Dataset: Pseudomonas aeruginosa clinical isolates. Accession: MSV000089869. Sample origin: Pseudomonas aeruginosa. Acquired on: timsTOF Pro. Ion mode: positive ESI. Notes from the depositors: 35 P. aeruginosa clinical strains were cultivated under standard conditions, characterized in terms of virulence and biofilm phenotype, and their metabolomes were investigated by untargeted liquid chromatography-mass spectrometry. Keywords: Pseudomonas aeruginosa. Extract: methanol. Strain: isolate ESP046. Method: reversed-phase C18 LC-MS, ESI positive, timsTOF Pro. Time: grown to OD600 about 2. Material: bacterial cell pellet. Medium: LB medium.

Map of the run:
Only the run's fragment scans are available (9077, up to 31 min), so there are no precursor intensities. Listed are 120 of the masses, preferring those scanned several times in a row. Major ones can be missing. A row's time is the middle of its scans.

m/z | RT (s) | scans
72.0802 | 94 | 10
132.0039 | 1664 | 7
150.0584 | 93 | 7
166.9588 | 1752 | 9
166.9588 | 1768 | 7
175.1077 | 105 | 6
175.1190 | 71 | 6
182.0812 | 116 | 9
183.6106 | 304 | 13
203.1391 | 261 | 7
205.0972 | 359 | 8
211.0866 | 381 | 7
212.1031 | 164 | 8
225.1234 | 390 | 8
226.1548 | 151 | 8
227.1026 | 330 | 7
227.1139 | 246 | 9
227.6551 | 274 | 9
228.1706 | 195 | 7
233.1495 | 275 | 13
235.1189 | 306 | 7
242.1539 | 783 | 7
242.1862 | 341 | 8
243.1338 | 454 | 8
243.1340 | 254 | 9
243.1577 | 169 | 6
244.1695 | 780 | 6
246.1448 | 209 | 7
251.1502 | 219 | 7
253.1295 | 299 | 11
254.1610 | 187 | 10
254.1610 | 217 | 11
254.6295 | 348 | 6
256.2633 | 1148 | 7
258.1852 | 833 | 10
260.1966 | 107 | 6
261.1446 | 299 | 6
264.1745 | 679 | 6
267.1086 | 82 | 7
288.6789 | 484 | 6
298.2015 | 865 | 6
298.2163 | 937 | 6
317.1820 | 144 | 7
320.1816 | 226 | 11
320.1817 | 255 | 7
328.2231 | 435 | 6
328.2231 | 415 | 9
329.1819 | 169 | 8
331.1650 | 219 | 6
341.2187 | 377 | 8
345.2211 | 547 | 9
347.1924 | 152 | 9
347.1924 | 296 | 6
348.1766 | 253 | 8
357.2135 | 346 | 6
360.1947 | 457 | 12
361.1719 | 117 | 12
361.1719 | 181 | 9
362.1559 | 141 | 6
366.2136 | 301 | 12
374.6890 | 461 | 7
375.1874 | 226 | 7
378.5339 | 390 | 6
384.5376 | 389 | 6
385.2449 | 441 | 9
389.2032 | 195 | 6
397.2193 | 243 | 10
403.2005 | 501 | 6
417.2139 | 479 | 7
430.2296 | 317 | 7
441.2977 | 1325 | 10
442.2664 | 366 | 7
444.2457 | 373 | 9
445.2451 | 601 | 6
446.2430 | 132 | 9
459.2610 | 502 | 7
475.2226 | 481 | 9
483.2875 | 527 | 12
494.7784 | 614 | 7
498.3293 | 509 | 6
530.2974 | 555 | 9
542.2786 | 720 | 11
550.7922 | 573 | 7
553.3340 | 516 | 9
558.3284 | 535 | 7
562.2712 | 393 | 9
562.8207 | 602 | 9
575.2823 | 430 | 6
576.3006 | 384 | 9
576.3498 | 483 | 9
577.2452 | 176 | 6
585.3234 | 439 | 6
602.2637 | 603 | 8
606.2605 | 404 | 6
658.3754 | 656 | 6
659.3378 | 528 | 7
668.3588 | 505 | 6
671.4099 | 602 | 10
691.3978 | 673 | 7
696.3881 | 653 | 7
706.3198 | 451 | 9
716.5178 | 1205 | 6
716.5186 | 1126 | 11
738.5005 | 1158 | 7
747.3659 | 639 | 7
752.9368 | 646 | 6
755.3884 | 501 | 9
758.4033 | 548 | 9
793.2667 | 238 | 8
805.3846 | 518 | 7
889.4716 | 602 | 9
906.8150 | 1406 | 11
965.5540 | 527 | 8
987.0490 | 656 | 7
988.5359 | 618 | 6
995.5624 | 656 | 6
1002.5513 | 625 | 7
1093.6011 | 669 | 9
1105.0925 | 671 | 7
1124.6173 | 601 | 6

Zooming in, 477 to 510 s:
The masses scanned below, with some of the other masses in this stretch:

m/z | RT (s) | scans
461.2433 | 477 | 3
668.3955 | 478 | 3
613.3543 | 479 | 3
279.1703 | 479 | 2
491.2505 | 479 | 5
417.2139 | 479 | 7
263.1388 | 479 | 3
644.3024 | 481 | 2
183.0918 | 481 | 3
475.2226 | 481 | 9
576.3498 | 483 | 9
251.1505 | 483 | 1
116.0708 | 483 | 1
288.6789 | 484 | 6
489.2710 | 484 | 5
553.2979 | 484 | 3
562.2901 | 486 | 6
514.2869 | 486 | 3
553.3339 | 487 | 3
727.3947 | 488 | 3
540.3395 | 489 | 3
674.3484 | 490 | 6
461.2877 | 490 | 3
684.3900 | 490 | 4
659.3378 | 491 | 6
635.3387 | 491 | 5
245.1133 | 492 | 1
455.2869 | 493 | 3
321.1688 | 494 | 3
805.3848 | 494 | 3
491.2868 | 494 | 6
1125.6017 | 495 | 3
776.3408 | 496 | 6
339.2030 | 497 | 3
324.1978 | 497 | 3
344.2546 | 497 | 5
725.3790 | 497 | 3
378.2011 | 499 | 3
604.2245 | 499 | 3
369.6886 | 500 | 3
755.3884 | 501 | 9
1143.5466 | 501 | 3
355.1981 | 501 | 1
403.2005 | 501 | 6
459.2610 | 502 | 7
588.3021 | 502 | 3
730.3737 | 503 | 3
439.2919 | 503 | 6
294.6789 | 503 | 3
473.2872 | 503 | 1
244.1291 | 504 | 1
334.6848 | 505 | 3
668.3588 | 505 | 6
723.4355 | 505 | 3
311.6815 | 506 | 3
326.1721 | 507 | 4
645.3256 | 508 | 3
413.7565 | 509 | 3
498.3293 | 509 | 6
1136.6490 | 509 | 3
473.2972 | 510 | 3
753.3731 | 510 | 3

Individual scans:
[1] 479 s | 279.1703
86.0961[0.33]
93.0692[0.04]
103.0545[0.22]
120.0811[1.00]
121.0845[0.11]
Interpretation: [M+H]+ of C15H22N2O3; a weak lead is H-Phe-Leu-OH, CC(C)CC(NC(=O)C(N)Cc1ccccc1)C(=O)O or something close to it. Confidence 0.54. Class: Carboxylic acids and derivatives.
Peak formulas, by exact mass: 120.0811 C8H10N+ | 103.0545 C8H7+ | 86.0961 C5H12N+

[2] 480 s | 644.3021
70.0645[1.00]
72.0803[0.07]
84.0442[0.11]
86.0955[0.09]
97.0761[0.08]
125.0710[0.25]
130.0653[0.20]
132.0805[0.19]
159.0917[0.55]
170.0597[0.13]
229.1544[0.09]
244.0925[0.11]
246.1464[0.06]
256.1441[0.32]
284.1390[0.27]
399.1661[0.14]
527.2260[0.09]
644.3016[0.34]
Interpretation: Likely formula C30H41N7O9 ([M+H]+, ion C30H42N7O9+). Confidence 0.88.
Candidates for C30H41N7O9 [M+H]+, with the chance of each: CC(C)C(NC(=O)C(CCC(N)=O)NC(=O)C(CC(=O)O)NC(=O)C(Cc1c[nH]c2ccccc12)NC(=O)C1CCCN1)C(=O)O (in silico) 19% | other 81%
Peak formulas, by exact mass: 644.3016 C30H42N7O9+ (precursor) | 284.1390 C16H18N3O2+ | 256.1441 C15H18N3O+ | 246.1464 C11H16N7+ | 244.0925 C9H14N3O5+ | 229.1544 C11H21N2O3+ | 170.0597 C11H8NO+ | 159.0917 C10H11N2+ | 132.0805 C9H10N+ | 130.0653 C9H8N+ | 125.0710 C6H9N2O+ | 97.0761 C5H9N2+ | 86.0955 C5H12N+ | 84.0442 C4H6NO+ | 72.0803 C4H10N+ | 70.0645 C4H8N+

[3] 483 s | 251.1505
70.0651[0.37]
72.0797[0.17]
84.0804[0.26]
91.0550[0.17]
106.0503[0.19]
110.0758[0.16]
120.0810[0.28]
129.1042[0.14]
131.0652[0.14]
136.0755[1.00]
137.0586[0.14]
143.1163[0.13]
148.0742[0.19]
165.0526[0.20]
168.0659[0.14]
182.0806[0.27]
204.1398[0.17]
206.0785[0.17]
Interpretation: Ion formula probably C12H19N4O2+. This scan alone may not settle the call. Confidence 0.79.
Peak formulas, by exact mass: 182.0806 C7H10N4O2+• | 165.0526 C7H7N3O2+• | 148.0742 C7H8N4+• | 137.0586 C6H7N3O+• | 136.0755 C8H10NO+ | 120.0810 C8H10N+ | 91.0550 C7H7+ | 84.0804 C5H10N+ | 70.0651 C4H8N+

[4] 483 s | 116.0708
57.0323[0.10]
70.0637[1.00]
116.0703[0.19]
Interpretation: Ion formula C5H10NO2+; adduct and structure open. This scan alone may not settle the call.

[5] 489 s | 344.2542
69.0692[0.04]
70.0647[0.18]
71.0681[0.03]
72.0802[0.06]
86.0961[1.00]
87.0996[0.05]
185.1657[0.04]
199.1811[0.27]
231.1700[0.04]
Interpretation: Likely formula C17H33N3O4 ([M+H]+, ion C17H34N3O4+). Confidence 0.97.
Candidates for C17H33N3O4 [M+H]+, with the chance of each: Ile-Ile-Val, CCC(C)C(N)C(=O)NC(C(=O)NC(C(=O)O)C(C)C)C(C)CC 18% | Leu-Ile-Val, CCC(C)C(NC(=O)C(N)CC(C)C)C(=O)NC(C(=O)O)C(C)C 7% | Ile-Leu-Val, CCC(C)C(N)C(=O)NC(CC(C)C)C(=O)NC(C(=O)O)C(C)C 7% | Leu-Leu-Val, CC(C)CC(N)C(=O)NC(CC(C)C)C(=O)NC(C(=O)O)C(C)C 5% | other 63%
Peak formulas, by exact mass: 231.1700 C11H23N2O3+ | 199.1811 C11H23N2O+ | 86.0961 C5H12N+ | 72.0802 C4H10N+ | 70.0647 C4H8N+ | 69.0692 C5H9+

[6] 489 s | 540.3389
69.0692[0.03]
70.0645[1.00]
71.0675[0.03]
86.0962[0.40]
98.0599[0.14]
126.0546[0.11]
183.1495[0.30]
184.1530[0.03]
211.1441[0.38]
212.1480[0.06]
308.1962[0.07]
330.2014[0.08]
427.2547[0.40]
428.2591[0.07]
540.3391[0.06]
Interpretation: [M+H]+ of C26H45N5O7; a weak lead is CCC(C)C(N)C(=O)N1CCCC1C(=O)N1CCCC1C(=O)NC(CC(C)C)C(=O)NC(C(=O)O)C(C)O or something close to it. Confidence 0.52. Class: Polypeptides.
Candidates for C26H45N5O7 [M+H]+, with the chance of each: CCC(C)C(N)C(=O)N1CCCC1C(=O)N1CCCC1C(=O)NC(CC(C)C)C(=O)NC(C(=O)O)C(C)O 28% | CCC(C)C(N)C(=O)N1CCCC1C(=O)N1CCCC1C(=O)NC(C(=O)NC(C(=O)O)C(C)O)C(C)CC (in silico) 3% | CC(C)CC(N)C(=O)N1CCCC1C(=O)N1CCCC1C(=O)NC(CC(C)C)C(=O)NC(C(=O)O)C(C)O (in silico) 3% | other 66%
Peak formulas, by exact mass: 540.3391 C26H46N5O7+ (precursor) | 427.2547 C20H35N4O6+ | 330.2014 C15H28N3O5+ | 308.1962 C16H26N3O3+ | 211.1441 C11H19N2O2+ | 183.1495 C10H19N2O+ | 126.0546 C6H8NO2+ | 98.0599 C5H8NO+ | 86.0962 C5H12N+ | 70.0645 C4H8N+

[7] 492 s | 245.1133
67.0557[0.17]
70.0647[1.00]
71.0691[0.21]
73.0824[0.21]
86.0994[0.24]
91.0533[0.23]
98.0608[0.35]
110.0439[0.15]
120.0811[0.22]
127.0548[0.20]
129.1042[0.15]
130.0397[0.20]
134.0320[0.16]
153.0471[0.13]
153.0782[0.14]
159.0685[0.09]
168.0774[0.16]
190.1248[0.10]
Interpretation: Likely formula C10H16N2O5 ([M+H]+, ion C10H17N2O5+). Confidence 0.74. Class: Carboxylic acids and derivatives. This scan alone may not settle the call.
Candidates for C10H16N2O5 [M+H]+, with the chance of each: Prolylglutamic acid, O=C(O)CCC(NC(=O)C1CCCN1)C(=O)O 12% | other 88%
Peak formulas, by exact mass: 168.0774 C9H12O3+• | 153.0782 C8H11NO2+• | 120.0811 C8H10N+ | 110.0439 C2H8NO4+ | 98.0608 C5H8NO+ | 70.0647 C4H8N+

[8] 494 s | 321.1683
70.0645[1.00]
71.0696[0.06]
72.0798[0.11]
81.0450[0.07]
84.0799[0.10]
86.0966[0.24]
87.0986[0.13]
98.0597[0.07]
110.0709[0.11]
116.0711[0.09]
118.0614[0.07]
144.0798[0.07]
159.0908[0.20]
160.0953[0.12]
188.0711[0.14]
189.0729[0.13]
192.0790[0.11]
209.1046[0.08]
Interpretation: Fragments with one fitting formula: 116.0711 C5H10NO2+, 110.0709 C5H8N3+, 86.0966 C5H12N+, 81.0450 C4H5N2+, 70.0645 C4H8N+. Candidate ion formulas, none certain: C14H21N6O3+ 0.46.

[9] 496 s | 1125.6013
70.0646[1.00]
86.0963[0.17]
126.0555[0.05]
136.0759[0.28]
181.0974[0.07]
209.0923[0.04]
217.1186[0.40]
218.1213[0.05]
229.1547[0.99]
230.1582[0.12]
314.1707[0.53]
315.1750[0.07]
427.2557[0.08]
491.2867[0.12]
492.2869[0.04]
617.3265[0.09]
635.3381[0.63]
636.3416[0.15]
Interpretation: Fragments with one fitting formula: 136.0759 C8H10NO+, 126.0555 C6H8NO2+, 86.0963 C5H12N+, 70.0646 C4H8N+.

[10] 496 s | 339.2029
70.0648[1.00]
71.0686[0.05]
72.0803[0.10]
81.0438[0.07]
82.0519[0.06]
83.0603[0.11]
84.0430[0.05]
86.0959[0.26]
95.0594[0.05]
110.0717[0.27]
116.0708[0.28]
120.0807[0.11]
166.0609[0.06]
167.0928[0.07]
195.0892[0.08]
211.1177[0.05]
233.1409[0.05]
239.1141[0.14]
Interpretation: Fragments with one fitting formula: 167.0928 C7H11N4O+, 120.0807 C8H10N+, 116.0708 C5H10NO2+, 86.0959 C5H12N+, 83.0603 C4H7N2+, 72.0803 C4H10N+, 70.0648 C4H8N+. Candidate ion formulas, none certain: C16H27N4O4+ 0.32.

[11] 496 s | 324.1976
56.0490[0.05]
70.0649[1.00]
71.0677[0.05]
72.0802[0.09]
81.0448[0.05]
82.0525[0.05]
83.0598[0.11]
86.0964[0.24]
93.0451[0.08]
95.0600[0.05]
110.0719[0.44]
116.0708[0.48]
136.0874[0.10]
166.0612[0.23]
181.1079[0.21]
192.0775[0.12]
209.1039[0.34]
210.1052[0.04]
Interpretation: Fragments with one fitting formula: 116.0708 C5H10NO2+, 95.0600 C5H7N2+, 93.0451 C5H5N2+, 86.0964 C5H12N+, 83.0598 C4H7N2+, 81.0448 C4H5N2+, 72.0802 C4H10N+, 70.0649 C4H8N+, 56.0490 C3H6N+.

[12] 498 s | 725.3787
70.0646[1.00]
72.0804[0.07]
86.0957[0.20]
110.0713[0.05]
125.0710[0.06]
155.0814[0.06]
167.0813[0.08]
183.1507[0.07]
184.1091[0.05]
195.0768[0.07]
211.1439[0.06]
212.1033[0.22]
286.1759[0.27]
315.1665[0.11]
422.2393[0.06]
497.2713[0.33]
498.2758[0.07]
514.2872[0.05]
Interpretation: Fragments with one fitting formula: 155.0814 C7H11N2O2+, 125.0710 C6H9N2O+, 72.0804 C4H10N+, 70.0646 C4H8N+.

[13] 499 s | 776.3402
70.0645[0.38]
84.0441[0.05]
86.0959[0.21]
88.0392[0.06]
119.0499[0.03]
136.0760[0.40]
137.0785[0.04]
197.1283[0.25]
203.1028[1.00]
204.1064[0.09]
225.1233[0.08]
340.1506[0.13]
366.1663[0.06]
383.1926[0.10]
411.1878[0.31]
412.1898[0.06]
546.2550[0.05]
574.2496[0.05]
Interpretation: Fragments with one fitting formula: 136.0760 C8H10NO+, 88.0392 C3H6NO2+, 86.0959 C5H12N+, 84.0441 C4H6NO+.

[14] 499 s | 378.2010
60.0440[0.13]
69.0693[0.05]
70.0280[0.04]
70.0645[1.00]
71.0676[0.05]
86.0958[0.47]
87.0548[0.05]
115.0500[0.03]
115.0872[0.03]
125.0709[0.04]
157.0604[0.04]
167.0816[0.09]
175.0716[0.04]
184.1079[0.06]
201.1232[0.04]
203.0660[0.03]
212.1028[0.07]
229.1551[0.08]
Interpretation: Fragments with one fitting formula: 167.0816 C8H11N2O2+, 87.0548 C3H7N2O+, 86.0958 C5H12N+, 70.0645 C4H8N+, 69.0693 C5H9+, 60.0440 C2H6NO+.

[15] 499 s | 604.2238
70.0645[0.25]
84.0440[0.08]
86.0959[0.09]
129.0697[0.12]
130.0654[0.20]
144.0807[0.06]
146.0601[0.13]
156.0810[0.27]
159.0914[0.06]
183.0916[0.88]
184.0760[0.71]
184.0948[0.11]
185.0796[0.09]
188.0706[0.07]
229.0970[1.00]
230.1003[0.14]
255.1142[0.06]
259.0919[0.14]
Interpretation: Fragments with one fitting formula: 159.0914 C10H11N2+, 156.0810 C11H10N+, 144.0807 C10H10N+, 130.0654 C9H8N+, 129.0697 C10H9+, 86.0959 C5H12N+, 84.0440 C4H6NO+, 70.0645 C4H8N+.

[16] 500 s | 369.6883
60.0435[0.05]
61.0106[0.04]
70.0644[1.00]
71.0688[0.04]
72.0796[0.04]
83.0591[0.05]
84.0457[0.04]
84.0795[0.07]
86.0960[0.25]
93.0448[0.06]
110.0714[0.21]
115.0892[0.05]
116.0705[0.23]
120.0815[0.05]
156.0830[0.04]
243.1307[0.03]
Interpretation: Fragments with one fitting formula: 120.0815 C8H10N+, 116.0705 C5H10NO2+, 110.0714 C5H8N3+, 93.0448 C5H5N2+, 86.0960 C5H12N+.

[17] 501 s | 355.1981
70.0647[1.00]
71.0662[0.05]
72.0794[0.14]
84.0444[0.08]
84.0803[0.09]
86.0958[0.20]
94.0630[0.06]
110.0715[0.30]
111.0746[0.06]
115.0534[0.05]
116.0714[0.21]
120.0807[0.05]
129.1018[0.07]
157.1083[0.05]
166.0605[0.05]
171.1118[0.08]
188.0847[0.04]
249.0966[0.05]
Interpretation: Fragments with one fitting formula: 110.0715 C5H8N3+, 86.0958 C5H12N+, 84.0803 C5H10N+, 84.0444 C4H6NO+, 70.0647 C4H8N+.

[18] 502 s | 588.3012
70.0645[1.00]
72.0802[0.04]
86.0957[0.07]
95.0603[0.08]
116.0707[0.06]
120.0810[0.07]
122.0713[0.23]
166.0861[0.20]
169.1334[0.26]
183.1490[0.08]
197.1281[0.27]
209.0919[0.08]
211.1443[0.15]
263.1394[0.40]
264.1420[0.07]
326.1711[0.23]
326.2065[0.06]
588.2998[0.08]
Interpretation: [M+H]+ of C29H41N5O8; a weak lead is CC(C)C(NC(=O)C1CCCN1)C(=O)NC(CCC(=O)O)C(=O)N1CCCC1C(=O)NC(Cc1ccccc1)C(=O)O or something close to it. Confidence 0.50.
Peak formulas, by exact mass: 588.2998 C29H42N5O8+ (precursor) | 326.2065 C16H28N3O4+ | 326.1711 C15H24N3O5+ | 263.1394 C14H19N2O3+ | 211.1443 C11H19N2O2+ | 209.0919 C10H13N2O3+ | 197.1281 C10H17N2O2+ | 183.1490 C10H19N2O+ | 169.1334 C9H17N2O+ | 166.0861 C9H12NO2+ | 122.0713 C6H8N3+ | 120.0810 C8H10N+ | 116.0707 C5H10NO2+ | 95.0603 C5H7N2+ | 86.0957 C5H12N+ | 72.0802 C4H10N+ | 70.0645 C4H8N+

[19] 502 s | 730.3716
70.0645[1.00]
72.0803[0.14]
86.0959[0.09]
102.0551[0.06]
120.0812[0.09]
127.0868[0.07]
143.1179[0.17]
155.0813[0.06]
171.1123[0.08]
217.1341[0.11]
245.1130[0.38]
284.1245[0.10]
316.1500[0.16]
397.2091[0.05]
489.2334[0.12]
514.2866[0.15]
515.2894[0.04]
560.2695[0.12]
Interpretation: Fragments with one fitting formula: 143.1179 C7H15N2O+, 127.0868 C6H11N2O+, 120.0812 C8H10N+, 102.0551 C4H8NO2+, 86.0959 C5H12N+, 72.0803 C4H10N+.

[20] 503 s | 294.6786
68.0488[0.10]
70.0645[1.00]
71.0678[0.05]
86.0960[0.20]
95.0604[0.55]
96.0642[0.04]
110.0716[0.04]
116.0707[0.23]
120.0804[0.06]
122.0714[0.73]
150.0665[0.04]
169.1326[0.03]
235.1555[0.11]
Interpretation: Fragments with one fitting formula: 86.0960 C5H12N+, 70.0645 C4H8N+.

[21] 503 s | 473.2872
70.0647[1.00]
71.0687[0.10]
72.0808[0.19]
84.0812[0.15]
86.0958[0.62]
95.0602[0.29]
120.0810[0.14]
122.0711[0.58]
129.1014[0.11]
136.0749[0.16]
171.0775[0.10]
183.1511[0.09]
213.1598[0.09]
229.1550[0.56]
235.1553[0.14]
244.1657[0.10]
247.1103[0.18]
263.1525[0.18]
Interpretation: Fragments with one fitting formula: 122.0711 C6H8N3+, 120.0810 C8H10N+, 95.0602 C5H7N2+, 84.0812 C5H10N+, 72.0808 C4H10N+, 70.0647 C4H8N+.

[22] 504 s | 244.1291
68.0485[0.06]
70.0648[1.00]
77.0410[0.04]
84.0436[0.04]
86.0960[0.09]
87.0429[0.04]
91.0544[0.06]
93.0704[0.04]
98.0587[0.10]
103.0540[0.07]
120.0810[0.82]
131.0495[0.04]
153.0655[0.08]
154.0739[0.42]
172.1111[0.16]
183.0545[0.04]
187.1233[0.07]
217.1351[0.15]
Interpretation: Candidate ion formulas, none certain: C10H18N3O4+ 0.50. The first would be C10H17N3O4 as [M+H]+. Assuming C10H18N3O4+: fragments: 153.0655 C7H9N2O2+, 120.0810 C8H10N+, 103.0540 C8H7+, 91.0544 C7H7+, 86.0960 C5H12N+, 70.0648 C4H8N+.

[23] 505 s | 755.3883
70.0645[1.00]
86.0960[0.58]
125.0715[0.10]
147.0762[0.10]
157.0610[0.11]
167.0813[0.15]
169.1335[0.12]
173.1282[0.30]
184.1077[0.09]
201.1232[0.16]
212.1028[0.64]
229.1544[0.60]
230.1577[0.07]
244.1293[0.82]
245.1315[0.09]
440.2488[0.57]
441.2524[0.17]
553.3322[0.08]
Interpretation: Fragments with one fitting formula: 169.1335 C9H17N2O+, 157.0610 C6H9N2O3+, 147.0762 C5H11N2O3+, 125.0715 C6H9N2O+, 86.0960 C5H12N+, 70.0645 C4H8N+.

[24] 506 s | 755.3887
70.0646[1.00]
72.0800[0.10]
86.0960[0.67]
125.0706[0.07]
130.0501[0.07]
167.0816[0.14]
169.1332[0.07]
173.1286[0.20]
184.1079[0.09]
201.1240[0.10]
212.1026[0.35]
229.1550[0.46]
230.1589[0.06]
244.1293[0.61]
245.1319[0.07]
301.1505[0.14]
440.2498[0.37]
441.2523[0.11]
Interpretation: Fragments with one fitting formula: 173.1286 C8H17N2O2+, 167.0816 C8H11N2O2+, 130.0501 C5H8NO3+, 86.0960 C5H12N+, 70.0646 C4H8N+.

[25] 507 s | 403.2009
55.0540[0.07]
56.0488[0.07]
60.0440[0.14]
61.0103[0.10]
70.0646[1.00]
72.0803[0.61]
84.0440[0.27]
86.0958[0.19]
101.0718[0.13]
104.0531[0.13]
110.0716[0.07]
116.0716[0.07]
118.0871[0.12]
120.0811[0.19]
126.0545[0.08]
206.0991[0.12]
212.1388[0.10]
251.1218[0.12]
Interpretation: Fragments with one fitting formula: 120.0811 C8H10N+, 110.0716 C5H8N3+, 86.0958 C5H12N+, 84.0440 C4H6NO+, 72.0803 C4H10N+, 70.0646 C4H8N+, 60.0440 C2H6NO+, 55.0540 C4H7+. Candidate ion formulas, none certain: C17H31N4O5S+ 0.13.

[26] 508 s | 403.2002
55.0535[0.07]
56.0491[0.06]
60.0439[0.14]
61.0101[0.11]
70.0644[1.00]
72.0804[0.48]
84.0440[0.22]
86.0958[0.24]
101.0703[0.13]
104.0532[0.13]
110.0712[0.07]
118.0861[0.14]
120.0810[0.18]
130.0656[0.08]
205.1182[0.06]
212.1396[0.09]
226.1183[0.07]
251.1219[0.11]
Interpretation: Fragments with one fitting formula: 130.0656 C9H8N+, 120.0810 C8H10N+, 118.0861 C5H12NO2+, 110.0712 C5H8N3+, 101.0703 C4H9N2O+, 86.0958 C5H12N+, 84.0440 C4H6NO+, 72.0804 C4H10N+, 60.0439 C2H6NO+, 56.0491 C3H6N+.

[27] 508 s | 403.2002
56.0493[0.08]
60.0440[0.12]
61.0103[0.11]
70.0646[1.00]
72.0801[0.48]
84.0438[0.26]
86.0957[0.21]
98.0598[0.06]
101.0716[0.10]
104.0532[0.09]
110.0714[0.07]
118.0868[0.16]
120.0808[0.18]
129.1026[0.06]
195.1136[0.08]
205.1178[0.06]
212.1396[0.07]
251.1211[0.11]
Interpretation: Fragments with one fitting formula: 129.1026 C6H13N2O+, 120.0808 C8H10N+, 118.0868 C5H12NO2+, 110.0714 C5H8N3+, 101.0716 C4H9N2O+, 98.0598 C5H8NO+, 84.0438 C4H6NO+, 70.0646 C4H8N+, 60.0440 C2H6NO+, 56.0493 C3H6N+.

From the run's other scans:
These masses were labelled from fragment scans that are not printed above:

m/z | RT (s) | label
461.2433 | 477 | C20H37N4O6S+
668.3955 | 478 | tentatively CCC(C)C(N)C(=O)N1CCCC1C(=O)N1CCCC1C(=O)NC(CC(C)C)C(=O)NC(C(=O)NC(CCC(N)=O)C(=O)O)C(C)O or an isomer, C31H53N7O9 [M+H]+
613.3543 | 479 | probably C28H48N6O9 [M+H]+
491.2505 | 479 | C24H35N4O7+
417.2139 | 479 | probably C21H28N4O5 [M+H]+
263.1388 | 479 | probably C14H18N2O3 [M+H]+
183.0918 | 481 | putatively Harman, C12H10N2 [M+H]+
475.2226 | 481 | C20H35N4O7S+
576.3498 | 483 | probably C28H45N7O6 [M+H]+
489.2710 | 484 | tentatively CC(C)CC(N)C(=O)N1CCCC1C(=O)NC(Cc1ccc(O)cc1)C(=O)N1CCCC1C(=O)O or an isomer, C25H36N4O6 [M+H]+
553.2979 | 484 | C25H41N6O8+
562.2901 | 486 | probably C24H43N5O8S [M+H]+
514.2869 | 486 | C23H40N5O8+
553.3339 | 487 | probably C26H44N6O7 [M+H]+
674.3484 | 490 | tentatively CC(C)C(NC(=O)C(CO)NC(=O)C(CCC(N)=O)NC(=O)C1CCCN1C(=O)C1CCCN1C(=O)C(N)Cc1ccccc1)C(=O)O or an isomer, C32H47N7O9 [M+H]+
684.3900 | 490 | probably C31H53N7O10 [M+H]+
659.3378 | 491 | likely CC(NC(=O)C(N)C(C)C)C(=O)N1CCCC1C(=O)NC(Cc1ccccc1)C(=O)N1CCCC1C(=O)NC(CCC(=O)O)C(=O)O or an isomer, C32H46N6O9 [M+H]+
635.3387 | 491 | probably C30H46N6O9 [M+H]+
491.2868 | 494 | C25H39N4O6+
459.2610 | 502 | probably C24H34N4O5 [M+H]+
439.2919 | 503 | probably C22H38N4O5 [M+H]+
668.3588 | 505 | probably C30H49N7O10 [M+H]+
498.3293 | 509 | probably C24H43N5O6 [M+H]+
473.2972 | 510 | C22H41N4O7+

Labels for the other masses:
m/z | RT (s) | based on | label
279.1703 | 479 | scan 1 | tentatively H-Phe-Leu-OH or an isomer, C15H22N2O3 [M+H]+
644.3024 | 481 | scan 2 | probably C30H41N7O9 [M+H]+
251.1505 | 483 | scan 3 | tentatively C12H19N4O2+
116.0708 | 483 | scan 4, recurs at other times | probably C5H10NO2+ (perhaps background, or a peak's tail)
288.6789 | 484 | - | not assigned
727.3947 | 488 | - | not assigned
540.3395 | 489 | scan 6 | tentatively CCC(C)C(N)C(=O)N1CCCC1C(=O)N1CCCC1C(=O)NC(CC(C)C)C(=O)NC(C(=O)O)C(C)O or an isomer, C26H45N5O7 [M+H]+
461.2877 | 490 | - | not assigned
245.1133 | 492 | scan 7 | probably C10H16N2O5 [M+H]+
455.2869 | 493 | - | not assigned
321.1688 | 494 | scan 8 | not assigned
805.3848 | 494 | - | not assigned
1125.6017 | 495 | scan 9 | not assigned
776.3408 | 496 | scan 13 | not assigned
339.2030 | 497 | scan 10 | not assigned
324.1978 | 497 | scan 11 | not assigned
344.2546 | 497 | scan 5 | probably C17H33N3O4 [M+H]+
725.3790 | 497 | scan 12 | not assigned
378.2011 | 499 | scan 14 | not assigned
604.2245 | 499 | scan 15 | not assigned
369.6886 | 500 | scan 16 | not assigned
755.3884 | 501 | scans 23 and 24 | not assigned
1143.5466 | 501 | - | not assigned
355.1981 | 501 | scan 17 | not assigned
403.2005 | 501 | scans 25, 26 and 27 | not assigned
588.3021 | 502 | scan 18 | tentatively CC(C)C(NC(=O)C1CCCN1)C(=O)NC(CCC(=O)O)C(=O)N1CCCC1C(=O)NC(Cc1ccccc1)C(=O)O or an isomer, C29H41N5O8 [M+H]+
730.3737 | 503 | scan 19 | not assigned
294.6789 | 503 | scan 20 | not assigned
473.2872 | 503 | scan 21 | not assigned
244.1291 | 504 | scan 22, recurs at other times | not assigned (perhaps background, or a peak's tail)
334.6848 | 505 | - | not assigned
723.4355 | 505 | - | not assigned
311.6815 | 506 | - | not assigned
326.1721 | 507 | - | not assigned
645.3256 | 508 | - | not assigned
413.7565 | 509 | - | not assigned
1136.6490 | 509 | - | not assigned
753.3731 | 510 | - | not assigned